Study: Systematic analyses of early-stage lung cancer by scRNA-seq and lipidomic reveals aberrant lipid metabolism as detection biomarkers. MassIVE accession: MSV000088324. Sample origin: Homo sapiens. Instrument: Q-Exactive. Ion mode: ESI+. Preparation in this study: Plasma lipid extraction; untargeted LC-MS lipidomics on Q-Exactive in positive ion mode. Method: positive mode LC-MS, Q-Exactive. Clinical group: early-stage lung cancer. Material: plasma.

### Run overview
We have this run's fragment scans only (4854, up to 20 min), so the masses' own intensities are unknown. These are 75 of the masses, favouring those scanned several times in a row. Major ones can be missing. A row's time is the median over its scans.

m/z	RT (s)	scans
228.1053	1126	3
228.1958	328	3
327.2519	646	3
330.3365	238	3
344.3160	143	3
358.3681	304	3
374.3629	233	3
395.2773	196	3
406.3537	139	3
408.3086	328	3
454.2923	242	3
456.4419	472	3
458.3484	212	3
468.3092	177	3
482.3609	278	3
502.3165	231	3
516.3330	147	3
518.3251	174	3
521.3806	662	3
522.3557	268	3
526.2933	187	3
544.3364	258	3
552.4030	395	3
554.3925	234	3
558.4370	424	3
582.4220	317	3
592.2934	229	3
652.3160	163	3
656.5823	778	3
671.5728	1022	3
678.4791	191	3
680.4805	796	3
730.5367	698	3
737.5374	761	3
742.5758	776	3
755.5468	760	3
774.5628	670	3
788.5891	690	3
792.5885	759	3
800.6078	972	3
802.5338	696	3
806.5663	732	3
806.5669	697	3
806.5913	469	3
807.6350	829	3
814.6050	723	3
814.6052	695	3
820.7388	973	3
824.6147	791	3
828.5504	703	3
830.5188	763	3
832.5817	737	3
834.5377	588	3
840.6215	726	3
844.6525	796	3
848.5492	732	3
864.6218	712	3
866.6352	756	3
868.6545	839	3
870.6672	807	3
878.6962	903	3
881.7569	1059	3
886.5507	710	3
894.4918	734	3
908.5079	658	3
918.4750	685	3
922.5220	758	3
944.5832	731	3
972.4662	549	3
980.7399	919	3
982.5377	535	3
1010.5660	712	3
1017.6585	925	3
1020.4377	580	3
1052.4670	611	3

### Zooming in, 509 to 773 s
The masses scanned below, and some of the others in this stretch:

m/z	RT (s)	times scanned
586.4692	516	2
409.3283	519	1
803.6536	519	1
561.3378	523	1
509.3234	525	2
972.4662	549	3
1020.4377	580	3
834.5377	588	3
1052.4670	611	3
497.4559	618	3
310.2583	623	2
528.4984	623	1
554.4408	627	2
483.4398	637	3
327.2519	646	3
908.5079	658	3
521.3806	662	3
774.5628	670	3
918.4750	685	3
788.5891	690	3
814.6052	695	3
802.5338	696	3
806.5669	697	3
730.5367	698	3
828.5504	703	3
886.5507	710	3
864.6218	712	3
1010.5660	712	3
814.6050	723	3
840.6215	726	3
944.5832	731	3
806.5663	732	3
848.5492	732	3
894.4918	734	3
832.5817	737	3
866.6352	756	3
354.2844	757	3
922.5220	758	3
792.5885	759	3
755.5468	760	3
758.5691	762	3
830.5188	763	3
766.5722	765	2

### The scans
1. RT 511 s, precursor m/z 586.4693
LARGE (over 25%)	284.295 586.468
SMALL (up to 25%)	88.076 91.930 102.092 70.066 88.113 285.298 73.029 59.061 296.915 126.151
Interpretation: Formula candidates: C33H64NO7+ 0.52. The first would be C33H63NO7 as [M+H]+. Under C33H64NO7+: assigned product ions: 284.295 C18H38NO+, 102.092 C5H12NO+, 88.113 C5H14N+, 88.076 C4H10NO+, 73.029 C3H5O2+, 70.066 C4H8N+. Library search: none.

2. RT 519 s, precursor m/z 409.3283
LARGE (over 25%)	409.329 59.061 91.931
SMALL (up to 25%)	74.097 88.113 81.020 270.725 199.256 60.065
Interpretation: Low-mass fragments fit 88.113 C5H14N+, 74.097 C4H12N+, 59.061 C2H7N2+. Formula: undetermined. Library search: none.

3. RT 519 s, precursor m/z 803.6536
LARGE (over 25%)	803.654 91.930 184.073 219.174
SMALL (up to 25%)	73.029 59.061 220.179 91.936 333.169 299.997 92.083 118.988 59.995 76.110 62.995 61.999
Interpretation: Low-mass fragments fit 73.029 C3H5O2+, 59.061 C2H7N2+. Formula: undetermined. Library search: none.

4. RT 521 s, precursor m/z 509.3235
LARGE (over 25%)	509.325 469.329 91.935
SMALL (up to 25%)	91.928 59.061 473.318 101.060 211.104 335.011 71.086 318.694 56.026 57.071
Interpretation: Best ion formula, uncertain: C27H50KO6+.
Peak formulas, by exact mass:
  57.071: C4H9+
  71.086: C5H11+
  101.060: C5H9O2+
  509.325: C27H50KO6+ (precursor)

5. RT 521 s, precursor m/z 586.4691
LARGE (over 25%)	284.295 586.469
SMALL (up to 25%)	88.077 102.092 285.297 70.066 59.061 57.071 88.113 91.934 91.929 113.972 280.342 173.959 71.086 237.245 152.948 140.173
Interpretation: Low-mass fragments fit 88.077 C4H10NO+, 70.066 C4H8N+. Formula: undetermined. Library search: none.

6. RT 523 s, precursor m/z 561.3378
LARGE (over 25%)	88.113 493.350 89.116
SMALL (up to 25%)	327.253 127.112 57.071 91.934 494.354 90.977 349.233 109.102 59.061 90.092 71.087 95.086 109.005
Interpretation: Low-mass fragments fit 88.113 C5H14N+, 57.071 C4H9+. Formula: undetermined. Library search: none.

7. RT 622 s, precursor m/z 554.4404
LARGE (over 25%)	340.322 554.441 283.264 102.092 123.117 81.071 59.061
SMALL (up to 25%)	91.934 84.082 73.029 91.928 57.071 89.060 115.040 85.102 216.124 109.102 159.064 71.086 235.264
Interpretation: The ion is C32H60NO6+. Class: Fatty Acyls.
Peak formulas, by exact mass:
  57.071: C4H9+
  71.086: C5H11+
  73.029: C3H5O2+
  81.071: C6H9+
  84.082: C5H10N+
  85.102: C6H13+
  102.092: C5H12NO+
  109.102: C8H13+
  115.040: C5H7O3+
  123.117: C9H15+
  216.124: C10H18NO4+
  283.264: C18H35O2+
  340.322: C21H42NO2+
  554.441: C32H60NO6+ (precursor)

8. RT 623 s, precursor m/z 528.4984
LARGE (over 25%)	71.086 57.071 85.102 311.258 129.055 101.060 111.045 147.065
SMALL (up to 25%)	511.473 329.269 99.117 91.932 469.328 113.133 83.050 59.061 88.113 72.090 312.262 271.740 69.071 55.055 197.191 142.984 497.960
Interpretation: Likely formula C32H62O4 ([M+NH4]+, ion C32H66NO4+). Class: Fatty Acyls.
Peak formulas, by exact mass:
  57.071: C4H9+
  71.086: C5H11+
  83.050: C5H7O+
  85.102: C6H13+
  99.117: C7H15+
  101.060: C5H9O2+
  111.045: C6H7O2+
  113.133: C8H17+
  129.055: C6H9O3+
  147.065: C6H11O4+
  329.269: C19H37O4+ loss of C13H29N
  511.473: C32H63O4+ loss of NH3
Ranked candidates for C32H62O4 [M+NH4]+:
  bis(11-methyldodecyl) hexanedioate, CC(C)CCCCCCCCCCOC(=O)CCCCC(=O)OCCCCCCCCCCC(C)C 0.23
  ditridecyl hexanedioate, CCCCCCCCCCCCCOC(=O)CCCCC(=O)OCCCCCCCCCCCCC 0.06
  bis(3-butylnonyl) hexanedioate, CCCCCCC(CCCC)CCOC(=O)CCCCC(=O)OCCC(CCCC)CCCCCC 0.05
  other 0.66

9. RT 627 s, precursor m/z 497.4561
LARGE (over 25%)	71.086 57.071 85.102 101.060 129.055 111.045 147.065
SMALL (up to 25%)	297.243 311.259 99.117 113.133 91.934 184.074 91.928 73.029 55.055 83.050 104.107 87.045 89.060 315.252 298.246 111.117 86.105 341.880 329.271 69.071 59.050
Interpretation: The ion is C31H61O4+. Class: Fatty Acyls.
Peak formulas, by exact mass:
  57.071: C4H9+
  71.086: C5H11+
  85.102: C6H13+
  99.117: C7H15+
  101.060: C5H9O2+
  111.045: C6H7O2+
  113.133: C8H17+
  129.055: C6H9O3+
  147.065: C6H11O4+
  297.243: C18H33O3+
  311.259: C19H35O3+ loss of C12H26O

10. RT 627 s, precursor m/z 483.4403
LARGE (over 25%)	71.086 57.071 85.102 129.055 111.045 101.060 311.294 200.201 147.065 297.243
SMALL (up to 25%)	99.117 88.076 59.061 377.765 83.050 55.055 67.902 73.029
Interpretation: Likely formula C30H58O4 ([M+H]+, ion C30H59O4+). Class: Fatty Acyls.
Peak formulas, by exact mass:
  55.055: C4H7+
  57.071: C4H9+
  71.086: C5H11+
  73.029: C3H5O2+
  83.050: C5H7O+
  85.102: C6H13+
  99.117: C7H15+
  101.060: C5H9O2+
  111.045: C6H7O2+
  129.055: C6H9O3+
  147.065: C6H11O4+
  297.243: C18H33O3+ loss of C12H26O
  311.294: C20H39O2+ loss of C10H20O2
Ranked candidates for C30H58O4 [M+H]+:
  bis(10-methylundecyl) hexanedioate, CC(C)CCCCCCCCCOC(=O)CCCCC(=O)OCCCCCCCCCC(C)C 0.24
  didodecyl hexanedioate, CCCCCCCCCCCCOC(=O)CCCCC(=O)OCCCCCCCCCCCC 0.09
  bis(2-ethyldecyl) hexanedioate, CCCCCCCCC(CC)COC(=O)CCCCC(=O)OCC(CC)CCCCCCCC 0.05
  bis(2-butyloctyl) hexanedioate, CCCCCCC(CCCC)COC(=O)CCCCC(=O)OCC(CCCC)CCCCCC 0.04
  other 0.58

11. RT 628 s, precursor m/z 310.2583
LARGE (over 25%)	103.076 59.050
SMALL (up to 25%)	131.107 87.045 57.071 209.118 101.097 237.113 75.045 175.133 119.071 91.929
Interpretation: Likely formula C15H32O5 ([M+NH4]+, ion C15H36NO5+). Class: Organooxygen compounds.
Peak formulas, by exact mass:
  57.071: C4H9+
  59.050: C3H7O+
  87.045: C4H7O2+
  101.097: C6H13O+
  103.076: C5H11O2+
  131.107: C7H15O2+
Ranked candidates for C15H32O5 [M+NH4]+:
  CCCCOCCOCCOCOCCOCCCC (in silico) 0.19
  other 0.81

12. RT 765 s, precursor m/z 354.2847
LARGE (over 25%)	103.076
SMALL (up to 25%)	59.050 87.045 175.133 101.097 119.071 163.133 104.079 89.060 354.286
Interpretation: Likely formula C17H36O6 ([M+NH4]+, ion C17H40NO6+). Class: Organooxygen compounds.
Peak formulas, by exact mass:
  59.050: C3H7O+
  87.045: C4H7O2+
  103.076: C5H11O2+
  175.133: C9H19O3+
  354.286: C17H40NO6+ (precursor)
Ranked candidates for C17H36O6 [M+NH4]+:
  CCCCOCCOCCOCOCCOCCOCCCC 0.42
  other 0.58

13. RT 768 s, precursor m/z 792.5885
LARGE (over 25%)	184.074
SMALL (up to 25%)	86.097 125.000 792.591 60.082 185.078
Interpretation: Level 3: PC O-38:6 | C46H82NO7P | [M+H]+.
Peak formulas, by exact mass:
  60.082: C3H10N+
  86.097: C5H12N+
  125.000: C2H6O4P+
  184.074: C5H15NO4P+
  792.591: C46H83NO7P+ (precursor)

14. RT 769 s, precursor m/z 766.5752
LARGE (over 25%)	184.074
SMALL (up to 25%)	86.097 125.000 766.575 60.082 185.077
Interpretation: Lipid: PC O-36:5 (C44H80NO7P, [M+H]+). Sum composition; the individual chains are not resolved.
Peak formulas, by exact mass:
  60.082: C3H10N+
  86.097: C5H12N+
  125.000: C2H6O4P+
  184.074: C5H15NO4P+
  766.575: C44H81NO7P+ (precursor)

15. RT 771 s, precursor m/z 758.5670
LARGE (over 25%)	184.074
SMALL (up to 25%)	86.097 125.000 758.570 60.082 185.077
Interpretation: PC 34:2, C42H80NO8P, [M+H]+; phosphatidylcholine by its class-specific fragments. Sum composition; the individual chains are not resolved.
Peak formulas, by exact mass:
  86.097: C5H12N+
  125.000: C2H6O4P+
  184.074: C5H15NO4P+
  758.570: C42H81NO8P+ (precursor)

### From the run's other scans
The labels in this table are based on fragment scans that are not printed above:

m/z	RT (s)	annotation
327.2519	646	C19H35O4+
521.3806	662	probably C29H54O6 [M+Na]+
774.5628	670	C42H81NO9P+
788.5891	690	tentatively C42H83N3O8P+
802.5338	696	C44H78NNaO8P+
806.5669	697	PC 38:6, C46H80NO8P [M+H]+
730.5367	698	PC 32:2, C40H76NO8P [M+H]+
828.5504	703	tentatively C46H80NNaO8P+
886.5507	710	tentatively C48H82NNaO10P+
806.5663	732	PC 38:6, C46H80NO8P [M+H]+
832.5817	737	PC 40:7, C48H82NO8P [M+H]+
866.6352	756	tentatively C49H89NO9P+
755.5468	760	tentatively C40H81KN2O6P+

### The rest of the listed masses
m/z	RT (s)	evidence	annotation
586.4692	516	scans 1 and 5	unlabelled
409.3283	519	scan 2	unlabelled
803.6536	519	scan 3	unlabelled
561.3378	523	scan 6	unlabelled
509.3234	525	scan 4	tentatively C27H50KO6+
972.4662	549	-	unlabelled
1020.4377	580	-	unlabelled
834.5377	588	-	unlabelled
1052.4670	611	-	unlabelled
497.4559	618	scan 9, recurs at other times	C31H61O4+ (perhaps background, or a peak's tail)
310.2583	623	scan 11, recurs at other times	probably C15H32O5 [M+NH4]+ (perhaps background, or a peak's tail)
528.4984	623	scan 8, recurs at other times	probably C32H62O4 [M+NH4]+ (perhaps background, or a peak's tail)
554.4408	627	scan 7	C32H60NO6+
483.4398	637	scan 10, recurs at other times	probably C30H58O4 [M+H]+ (perhaps background, or a peak's tail)
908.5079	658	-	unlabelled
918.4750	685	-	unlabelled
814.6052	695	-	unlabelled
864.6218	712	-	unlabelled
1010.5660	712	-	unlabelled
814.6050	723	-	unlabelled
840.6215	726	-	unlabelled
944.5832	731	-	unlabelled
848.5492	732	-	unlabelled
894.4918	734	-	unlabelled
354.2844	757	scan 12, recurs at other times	probably C17H36O6 [M+NH4]+ (perhaps background, or a peak's tail)
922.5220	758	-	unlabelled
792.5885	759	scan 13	PC O-38:6, C46H82NO7P [M+H]+
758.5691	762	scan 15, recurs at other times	PC 34:2, C42H80NO8P [M+H]+ (perhaps background, or a peak's tail)
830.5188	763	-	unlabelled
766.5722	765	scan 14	PC O-36:5, C44H80NO7P [M+H]+